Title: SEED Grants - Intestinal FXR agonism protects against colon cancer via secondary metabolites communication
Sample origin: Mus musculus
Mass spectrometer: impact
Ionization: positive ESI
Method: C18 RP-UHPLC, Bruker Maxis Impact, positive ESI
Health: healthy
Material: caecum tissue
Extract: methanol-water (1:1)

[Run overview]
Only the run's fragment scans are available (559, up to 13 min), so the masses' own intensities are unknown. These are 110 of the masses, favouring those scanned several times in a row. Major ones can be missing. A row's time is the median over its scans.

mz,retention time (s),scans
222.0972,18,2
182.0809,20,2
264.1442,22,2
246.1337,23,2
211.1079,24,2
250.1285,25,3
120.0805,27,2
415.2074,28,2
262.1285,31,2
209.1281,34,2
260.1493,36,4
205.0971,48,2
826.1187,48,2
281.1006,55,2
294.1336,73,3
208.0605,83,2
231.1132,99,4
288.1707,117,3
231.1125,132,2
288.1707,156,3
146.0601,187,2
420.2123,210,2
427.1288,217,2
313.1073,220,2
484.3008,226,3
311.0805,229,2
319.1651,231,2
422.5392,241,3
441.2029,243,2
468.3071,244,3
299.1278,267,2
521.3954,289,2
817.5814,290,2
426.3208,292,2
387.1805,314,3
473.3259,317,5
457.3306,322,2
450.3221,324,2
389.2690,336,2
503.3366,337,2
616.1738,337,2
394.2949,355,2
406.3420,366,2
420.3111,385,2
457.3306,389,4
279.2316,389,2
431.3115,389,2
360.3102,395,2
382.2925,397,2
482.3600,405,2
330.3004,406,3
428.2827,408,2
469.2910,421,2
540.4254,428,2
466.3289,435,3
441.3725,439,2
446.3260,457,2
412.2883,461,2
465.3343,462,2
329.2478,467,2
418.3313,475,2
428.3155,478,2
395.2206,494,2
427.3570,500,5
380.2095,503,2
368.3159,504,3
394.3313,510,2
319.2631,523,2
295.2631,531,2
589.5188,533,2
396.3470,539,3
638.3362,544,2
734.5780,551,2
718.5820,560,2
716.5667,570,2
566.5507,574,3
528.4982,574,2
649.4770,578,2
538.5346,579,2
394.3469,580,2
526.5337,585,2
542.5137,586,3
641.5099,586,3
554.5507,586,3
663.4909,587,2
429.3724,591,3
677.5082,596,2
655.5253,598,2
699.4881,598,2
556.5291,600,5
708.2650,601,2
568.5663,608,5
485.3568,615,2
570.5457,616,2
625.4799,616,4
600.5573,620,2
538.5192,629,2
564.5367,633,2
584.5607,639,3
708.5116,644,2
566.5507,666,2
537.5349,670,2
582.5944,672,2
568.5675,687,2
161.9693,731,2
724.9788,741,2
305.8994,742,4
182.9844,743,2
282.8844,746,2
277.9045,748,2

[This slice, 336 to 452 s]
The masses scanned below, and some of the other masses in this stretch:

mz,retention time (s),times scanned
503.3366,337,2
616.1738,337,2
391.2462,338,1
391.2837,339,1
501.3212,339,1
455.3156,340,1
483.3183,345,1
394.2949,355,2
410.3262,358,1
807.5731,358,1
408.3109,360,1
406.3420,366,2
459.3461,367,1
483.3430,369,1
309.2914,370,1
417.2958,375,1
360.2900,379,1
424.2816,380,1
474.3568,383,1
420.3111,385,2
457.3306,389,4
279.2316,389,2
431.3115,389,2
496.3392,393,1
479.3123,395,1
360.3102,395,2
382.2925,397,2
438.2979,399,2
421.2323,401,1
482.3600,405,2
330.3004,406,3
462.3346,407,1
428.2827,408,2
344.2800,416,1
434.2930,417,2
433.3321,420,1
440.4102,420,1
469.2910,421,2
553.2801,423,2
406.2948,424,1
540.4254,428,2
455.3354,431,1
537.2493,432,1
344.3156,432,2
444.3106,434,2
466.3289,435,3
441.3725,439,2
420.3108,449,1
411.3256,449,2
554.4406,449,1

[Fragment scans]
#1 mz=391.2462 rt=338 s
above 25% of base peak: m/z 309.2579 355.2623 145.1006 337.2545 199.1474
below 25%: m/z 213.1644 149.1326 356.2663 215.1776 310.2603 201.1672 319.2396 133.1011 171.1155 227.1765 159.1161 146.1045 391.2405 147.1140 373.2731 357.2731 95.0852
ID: Ion formula probably C23H35O5+. This scan alone may not settle the call.

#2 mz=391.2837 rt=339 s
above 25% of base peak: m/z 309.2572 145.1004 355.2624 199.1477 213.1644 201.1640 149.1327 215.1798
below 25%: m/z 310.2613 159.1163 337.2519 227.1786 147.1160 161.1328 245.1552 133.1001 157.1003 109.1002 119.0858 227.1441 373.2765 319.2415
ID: 12-Ketolithocholic acid, C24H38O4, [M+H]+, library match (level 2). SMILES CC(CCC(=O)O)C1CCC2C3CCC4CC(O)CCC4(C)C3CC(=O)C12C. (Steroids and steroid derivatives).
Fragment ions: 355.2624 C24H35O2+ (2 H2O lost) | 337.2519 C24H33O+ (3 H2O lost) | 319.2415 C24H31+ | 309.2572 C23H33+ | 227.1786 C17H23+ (C7H16O4 lost) | 215.1798 C16H23+ (C8H16O4 lost) | 213.1644 C16H21+ (C8H18O4 lost) | 201.1640 C15H21+ (C9H18O4 lost) | 199.1477 C15H19+ (C9H20O4 lost) | 161.1328 C12H17+ | 159.1163 C12H15+ | 157.1003 C12H13+ | 149.1327 C11H17+ | 147.1160 C11H15+ | 145.1004 C11H13+ | 133.1001 C10H13+ | 119.0858 C9H11+ | 109.1002 C8H13+

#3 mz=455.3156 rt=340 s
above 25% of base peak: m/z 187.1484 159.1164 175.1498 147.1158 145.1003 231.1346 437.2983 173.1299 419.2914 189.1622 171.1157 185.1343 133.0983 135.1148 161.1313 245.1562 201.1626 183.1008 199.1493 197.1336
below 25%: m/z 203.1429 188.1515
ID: Composition C29H43O4+; not identified further.

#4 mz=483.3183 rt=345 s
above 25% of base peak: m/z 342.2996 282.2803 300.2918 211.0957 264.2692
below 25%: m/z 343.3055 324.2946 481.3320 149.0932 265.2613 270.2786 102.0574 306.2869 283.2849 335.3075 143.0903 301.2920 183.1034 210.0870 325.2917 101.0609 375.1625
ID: Probably PE-Cer 20:0;O3, C22H47N2O7P, as [M+H]+. This scan alone may not settle the call.
Fragment ions: 342.2996 C20H40NO3+ (C2H8NO4P lost) | 270.2786 C17H36NO+ | 264.2692 C18H34N+ | 211.0957 C11H15O4+

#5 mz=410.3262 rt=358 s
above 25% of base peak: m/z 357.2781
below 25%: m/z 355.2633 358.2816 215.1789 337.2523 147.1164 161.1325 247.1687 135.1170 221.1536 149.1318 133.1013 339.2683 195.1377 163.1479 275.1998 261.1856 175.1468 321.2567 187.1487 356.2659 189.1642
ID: Likely ChenoDeoxyCholic acid, CC(CCC(=O)O)C1CCC2C3C(O)CC4CC(O)CCC4(C)C3CCC12C or a close isomer (C24H40O4, [M+NH4]+). Likely class: Steroids and steroid derivatives.
Fragment ions: 357.2781 C24H37O2+ (2 H2O + NH3 lost) | 339.2683 C24H35O+ | 321.2567 C24H33+ | 221.1536 C14H21O2+ (C10H23NO2 lost) | 215.1789 C16H23+ | 195.1377 C12H19O2+ | 189.1642 C14H21+ | 187.1487 C14H19+ | 163.1479 C12H19+ | 161.1325 C12H17+ | 149.1318 C11H17+ | 147.1164 C11H15+ | 135.1170 C10H15+ | 133.1013 C10H13+

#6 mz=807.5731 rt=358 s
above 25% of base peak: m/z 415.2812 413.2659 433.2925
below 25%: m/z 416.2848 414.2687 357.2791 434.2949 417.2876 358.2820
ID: Appears at about the same time as scan 5, and together they fit one molecule, C24H40O4, as [M+NH4]+ there and [2M+Na]+ here. That would make the ion C48H80NaO8+.
Fragment ions: 415.2812 C24H40NaO4+ | 357.2791 C24H37O2+

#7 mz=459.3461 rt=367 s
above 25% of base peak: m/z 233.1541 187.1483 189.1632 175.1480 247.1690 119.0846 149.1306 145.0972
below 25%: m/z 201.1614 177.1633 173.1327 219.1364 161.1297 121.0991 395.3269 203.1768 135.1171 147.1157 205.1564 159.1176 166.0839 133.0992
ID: Ion C29H47O4+, likely [M+H]+ of C29H46O4; structure open. Likely class: Prenol lipids.
Fragment ions: 247.1690 C16H23O2+ | 233.1541 C15H21O2+ | 189.1632 C14H21+ | 187.1483 C14H19+ | 177.1633 C13H21+ | 175.1480 C13H19+ | 173.1327 C13H17+ | 147.1157 C11H15+ | 135.1171 C10H15+ | 119.0846 C9H11+

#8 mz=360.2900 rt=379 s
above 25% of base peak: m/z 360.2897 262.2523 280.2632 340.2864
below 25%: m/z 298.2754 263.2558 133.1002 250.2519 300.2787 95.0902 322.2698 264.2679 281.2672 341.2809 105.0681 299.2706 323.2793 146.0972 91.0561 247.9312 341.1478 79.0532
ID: Ion formula probably C23H38NO2+.

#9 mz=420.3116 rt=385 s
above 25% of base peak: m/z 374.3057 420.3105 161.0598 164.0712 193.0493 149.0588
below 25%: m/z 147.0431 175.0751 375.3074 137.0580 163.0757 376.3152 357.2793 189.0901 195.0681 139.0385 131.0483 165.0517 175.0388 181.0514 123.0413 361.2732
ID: Ion C25H42NO4+, likely [M+H]+ of C25H41NO4; structure open.
Fragment ions: 420.3105 C25H42NO4+ precursor | 374.3057 C24H40NO2+ (CH2O2 lost) | 361.2732 C23H37O3+ (C2H5NO lost) | 357.2793 C24H37O2+ (CH5NO2 lost) | 193.0493 C10H9O4+ | 189.0901 C12H13O2+ | 175.0751 C11H11O2+ | 175.0388 C10H7O3+ | 164.0712 C9H10NO2+ | 163.0757 C10H11O2+ | 161.0598 C10H9O2+ | 149.0588 C9H9O2+ | 147.0431 C9H7O2+ | 139.0385 C7H7O3+ | 131.0483 C9H7O+
Chance of each structure for C25H41NO4 [M+H]+: 0.16 CCCCCCCCCCCCCCCC1NC(C(=O)O)Cc2cc(O)c(O)cc21 (in silico) | 0.84 something else

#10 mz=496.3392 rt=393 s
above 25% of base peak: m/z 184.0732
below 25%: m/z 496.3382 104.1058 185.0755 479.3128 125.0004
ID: lysophosphatidylcholine; LPC 16:0; C24H50NO7P; [M+H]+.
Fragment ions: 496.3382 C24H51NO7P+ precursor | 479.3128 C24H48O7P+ (NH3 lost) | 184.0732 C5H15NO4P+ | 125.0004 C2H6O4P+

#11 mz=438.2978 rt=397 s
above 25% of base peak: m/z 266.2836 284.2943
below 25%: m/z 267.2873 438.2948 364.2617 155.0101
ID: [M+H]+ of LPE O-16:1, C21H44NO6P; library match, given at the level the spectrum supports. Compound class: ether lysophosphatidylethanolamine.
Fragment ions: 438.2948 C21H45NO6P+ precursor | 364.2617 C18H39NO4P+ (C3H6O2 lost) | 284.2943 C18H38NO+ (C3H7O5P lost) | 266.2836 C18H36N+ (C3H9O6P lost) | 155.0101 C3H8O5P+

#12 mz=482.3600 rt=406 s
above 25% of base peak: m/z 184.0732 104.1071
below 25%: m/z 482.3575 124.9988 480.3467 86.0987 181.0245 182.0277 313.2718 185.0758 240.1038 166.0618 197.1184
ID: Level 3: C24H52NO6P | [M+H]+ | LPC O-16:0 or isomer. Compound class: ether lysophosphatidylcholine.
Fragment ions: 482.3575 C24H53NO6P+ precursor | 184.0732 C5H15NO4P+ | 166.0618 C5H13NO3P+ | 124.9988 C2H6O4P+ | 104.1071 C5H14NO+

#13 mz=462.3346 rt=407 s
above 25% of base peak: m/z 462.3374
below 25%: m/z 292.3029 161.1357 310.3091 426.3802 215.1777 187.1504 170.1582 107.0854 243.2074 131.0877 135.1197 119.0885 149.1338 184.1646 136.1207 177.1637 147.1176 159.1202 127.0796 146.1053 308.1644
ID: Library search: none. No confident formula. Low-mass fragments fit 107.0854 C8H11+.

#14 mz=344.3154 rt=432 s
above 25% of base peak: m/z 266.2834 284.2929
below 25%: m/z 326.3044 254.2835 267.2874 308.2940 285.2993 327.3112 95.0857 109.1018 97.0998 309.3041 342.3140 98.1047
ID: [M+H]+ of Cer 20:0;O2, C20H41NO3.
Fragment ions: 326.3044 C20H40NO2+ (H2O lost) | 308.2940 C20H38NO+ (2 H2O lost) | 284.2929 C18H38NO+ (C2H4O2 lost) | 266.2834 C18H36N+ (C2H6O3 lost) | 254.2835 C17H36N+ (C3H6O3 lost) | 109.1018 C8H13+ | 95.0857 C7H11+

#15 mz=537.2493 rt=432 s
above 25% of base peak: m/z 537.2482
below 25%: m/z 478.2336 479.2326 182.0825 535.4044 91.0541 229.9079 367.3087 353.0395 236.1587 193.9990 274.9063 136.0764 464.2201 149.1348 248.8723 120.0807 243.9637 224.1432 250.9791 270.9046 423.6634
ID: Ion C32H33N4O4+, likely [M+H]+ of C32H32N4O4; structure open. Likely class: Tetrapyrroles and derivatives. This scan alone may not settle the call.
Fragment ions: 537.2482 C32H33N4O4+ precursor | 479.2326 C31H31N2O3+ (CH2N2O lost) | 478.2336 C30H30N4O2+• | 464.2201 C31H30NO3+ (CH3N3O lost) | 224.1432 C16H18N+ | 136.0764 C8H10NO+ | 120.0807 C8H10N+ | 91.0541 C7H7+
Chance of each structure for C32H32N4O4 [M+H]+: 0.11 CCC1=C(C)C2=CC3=NC(=CC4=NC(=CC5=NC(=CC1=N2)C(C)=C5)C(C)=C4CCC(=O)O)C(CCC(=O)O)=C3C | 0.03 CCC1=C(C)C2=NC1=CC1=NC(=CC3=NC(=CC4=NC(=C2)C(C)=C4C(=O)O)C(CCC(=O)O)=C3C)C(C)=C1CC | 0.03 CC1=C(C)C2=NC1=CC1=NC(=CC3=NC(=CC4=NC(=C2)C(C)=C4C)C(C)=C3CCC(=O)O)C(CCC(=O)O)=C1C (in silico) | 0.83 something else

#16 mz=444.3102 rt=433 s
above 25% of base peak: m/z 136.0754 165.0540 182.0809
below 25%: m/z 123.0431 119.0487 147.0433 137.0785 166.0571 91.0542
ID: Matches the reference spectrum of FA 18:2 amide of tyrosine: C27H41NO4, ion [M+H]+. Class: N-acyl amide.
Fragment ions: 182.0809 C9H12NO3+ | 165.0540 C9H9O3+ | 147.0433 C9H7O2+ | 136.0754 C8H10NO+ | 123.0431 C7H7O2+ | 119.0487 C8H7O+ | 91.0542 C7H7+

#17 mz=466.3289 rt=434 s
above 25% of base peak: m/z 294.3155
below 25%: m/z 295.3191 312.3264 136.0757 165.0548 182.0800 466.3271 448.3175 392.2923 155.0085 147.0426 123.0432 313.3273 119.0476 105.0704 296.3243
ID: Ion C23H49NO6P+, likely [M+H]+ of C23H48NO6P; structure open. Likely class: Glycerophospholipids.
Fragment ions: 466.3271 C23H49NO6P+ precursor | 448.3175 C23H47NO5P+ (H2O lost) | 392.2923 C20H43NO4P+ (C3H6O2 lost) | 312.3264 C20H42NO+ (C3H7O5P lost) | 294.3155 C20H40N+ (C3H9O6P lost) | 182.0800 C9H12NO3+ | 165.0548 C9H9O3+ | 136.0757 C8H10NO+ | 123.0432 C7H7O2+
Chance of each structure for C23H48NO6P [M+H]+: 0.09 CCCCCCCCC=CCCCCCCCCNCCOP(=O)(O)OCC(O)CO (in silico) | 0.91 something else

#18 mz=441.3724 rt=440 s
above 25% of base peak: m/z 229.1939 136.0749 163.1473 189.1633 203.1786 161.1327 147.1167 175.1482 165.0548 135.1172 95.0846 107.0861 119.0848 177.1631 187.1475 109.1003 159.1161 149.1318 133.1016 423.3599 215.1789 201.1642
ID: Soyaspongenol C, C30H48O2, [M+H]+, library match (level 2). SMILES CC1(C)C=CC2(C)CCC3(C)C(=CCC4C5(C)CCC(O)C(C)(CO)C5CCC43C)C2C1. Compound class: Lipids and lipid-like molecules / Prenol lipids.
Fragment ions: 423.3599 C30H47O+ (H2O lost) | 229.1939 C17H25+ | 215.1789 C16H23+ | 203.1786 C15H23+ | 201.1642 C15H21+ | 189.1633 C14H21+ | 187.1475 C14H19+ | 177.1631 C13H21+ | 175.1482 C13H19+ | 163.1473 C12H19+ | 161.1327 C12H17+ | 159.1161 C12H15+ | 149.1318 C11H17+ | 147.1167 C11H15+ | 135.1172 C10H15+ | 133.1016 C10H13+ | 119.0848 C9H11+ | 109.1003 C8H13+ | 107.0861 C8H11+ | 95.0846 C7H11+

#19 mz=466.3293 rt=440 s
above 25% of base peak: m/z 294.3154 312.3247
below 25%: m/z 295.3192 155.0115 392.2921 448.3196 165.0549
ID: Ion C23H49NO6P+, likely [M+H]+ of C23H48NO6P; structure open. Likely class: Glycerophospholipids.
Fragment ions: 448.3196 C23H47NO5P+ (H2O lost) | 392.2921 C20H43NO4P+ (C3H6O2 lost) | 312.3247 C20H42NO+ (C3H7O5P lost) | 294.3154 C20H40N+ (C3H9O6P lost)
Chance of each structure for C23H48NO6P [M+H]+: 0.09 CCCCCCCCC=CCCCCCCCCNCCOP(=O)(O)OCC(O)CO (in silico) | 0.91 something else

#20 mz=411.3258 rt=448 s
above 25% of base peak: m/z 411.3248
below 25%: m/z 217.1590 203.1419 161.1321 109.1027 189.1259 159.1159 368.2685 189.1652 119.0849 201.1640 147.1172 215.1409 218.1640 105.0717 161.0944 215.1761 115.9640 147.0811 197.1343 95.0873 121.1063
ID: Composition C28H43O2+; not identified further.
Fragment ions: 411.3248 C28H43O2+ precursor | 368.2685 C25H36O2+• | 217.1590 C15H21O+ (C13H22O lost) | 203.1419 C14H19O+ | 201.1640 C15H21+ | 161.1321 C12H17+ | 159.1159 C12H15+ | 147.1172 C11H15+ | 147.0811 C10H11O+ | 119.0849 C9H11+

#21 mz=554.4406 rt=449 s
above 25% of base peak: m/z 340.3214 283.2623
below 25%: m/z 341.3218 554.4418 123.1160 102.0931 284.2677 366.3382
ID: Composition C32H60NO6+; not identified further. Likely class: Fatty Acyls. This scan alone may not settle the call.
Fragment ions: 554.4418 C32H60NO6+ precursor | 340.3214 C21H42NO2+ | 283.2623 C18H35O2+ | 123.1160 C9H15+

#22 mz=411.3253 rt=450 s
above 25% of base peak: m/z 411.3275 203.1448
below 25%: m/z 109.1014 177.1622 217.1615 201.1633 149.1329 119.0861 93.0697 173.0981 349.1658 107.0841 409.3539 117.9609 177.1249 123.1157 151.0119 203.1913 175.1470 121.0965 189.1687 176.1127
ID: Ion formula probably C28H43O2+.

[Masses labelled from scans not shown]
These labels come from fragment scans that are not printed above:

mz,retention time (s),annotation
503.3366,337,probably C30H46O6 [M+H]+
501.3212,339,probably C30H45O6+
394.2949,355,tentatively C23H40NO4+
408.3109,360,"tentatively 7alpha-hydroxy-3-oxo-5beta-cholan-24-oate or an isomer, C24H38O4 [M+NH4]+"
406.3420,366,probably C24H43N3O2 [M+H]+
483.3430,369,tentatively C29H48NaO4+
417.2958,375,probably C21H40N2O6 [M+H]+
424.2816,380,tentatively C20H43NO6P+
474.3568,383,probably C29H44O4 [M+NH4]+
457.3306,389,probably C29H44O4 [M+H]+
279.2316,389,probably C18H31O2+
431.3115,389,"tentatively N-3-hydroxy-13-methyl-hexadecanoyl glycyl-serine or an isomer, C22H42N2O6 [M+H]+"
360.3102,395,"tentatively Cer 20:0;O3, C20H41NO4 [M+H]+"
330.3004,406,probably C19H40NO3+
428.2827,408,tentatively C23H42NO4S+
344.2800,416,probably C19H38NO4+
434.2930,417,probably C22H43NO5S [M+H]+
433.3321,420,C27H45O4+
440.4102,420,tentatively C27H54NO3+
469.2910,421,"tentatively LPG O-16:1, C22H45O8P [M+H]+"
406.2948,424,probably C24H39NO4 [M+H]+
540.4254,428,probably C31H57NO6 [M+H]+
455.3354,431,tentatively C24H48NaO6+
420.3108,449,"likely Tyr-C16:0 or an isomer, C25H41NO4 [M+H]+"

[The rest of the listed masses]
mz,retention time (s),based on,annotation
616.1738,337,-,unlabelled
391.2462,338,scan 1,tentatively C23H35O5+
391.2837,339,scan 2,"putatively 12-Ketolithocholic acid, C24H38O4 [M+H]+"
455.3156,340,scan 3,probably C29H43O4+
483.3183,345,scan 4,"likely PE-Cer 20:0;O3, C22H47N2O7P [M+H]+"
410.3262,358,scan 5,"likely ChenoDeoxyCholic acid or an isomer, C24H40O4 [M+NH4]+"
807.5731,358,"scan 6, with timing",probably [2M+Na]+ of the molecule that gives 410.3262 (likely ChenoDeoxyCholic acid or an isomer)
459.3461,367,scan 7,probably C29H46O4 [M+H]+
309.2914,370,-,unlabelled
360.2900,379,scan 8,tentatively C23H38NO2+
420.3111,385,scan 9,probably C25H41NO4 [M+H]+
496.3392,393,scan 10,"LPC 16:0, C24H50NO7P [M+H]+"
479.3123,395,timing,probably [M+H-NH3]+ of the molecule that gives 496.3392 (LPC 16:0)
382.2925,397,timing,probably [M+Na]+ of the molecule that gives 360.3102 (tentatively Cer 20:0;O3)
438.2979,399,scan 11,"putatively LPE O-16:1, C21H44NO6P [M+H]+"
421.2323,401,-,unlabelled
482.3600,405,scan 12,"tentatively LPC O-16:0 or an isomer, C24H52NO6P [M+H]+"
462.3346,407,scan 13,unlabelled
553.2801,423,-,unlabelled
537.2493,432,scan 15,probably C32H32N4O4 [M+H]+
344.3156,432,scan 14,"Cer 20:0;O2, C20H41NO3 [M+H]+"
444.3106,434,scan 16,"putatively FA 18:2 amide of tyrosine, C27H41NO4 [M+H]+"
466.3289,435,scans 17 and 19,probably C23H48NO6P [M+H]+
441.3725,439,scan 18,"putatively Soyaspongenol C, C30H48O2 [M+H]+"
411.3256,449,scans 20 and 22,C28H43O2+
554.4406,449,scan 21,probably C32H60NO6+

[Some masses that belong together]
- At 358 s, 2 masses probably come from one molecule, likely ChenoDeoxyCholic acid or an isomer (C24H40O4): 410.3262 [M+NH4]+ and 807.5731 [2M+Na]+.
- At 393 s, 2 masses probably come from one molecule, LPC 16:0 (C24H50NO7P): 496.3392 [M+H]+ and 479.3123 [M+H-NH3]+.
- At 395 s, 2 masses probably come from one molecule, tentatively Cer 20:0;O3 (C20H41NO4): 360.3102 [M+H]+ and 382.2925 [M+Na]+.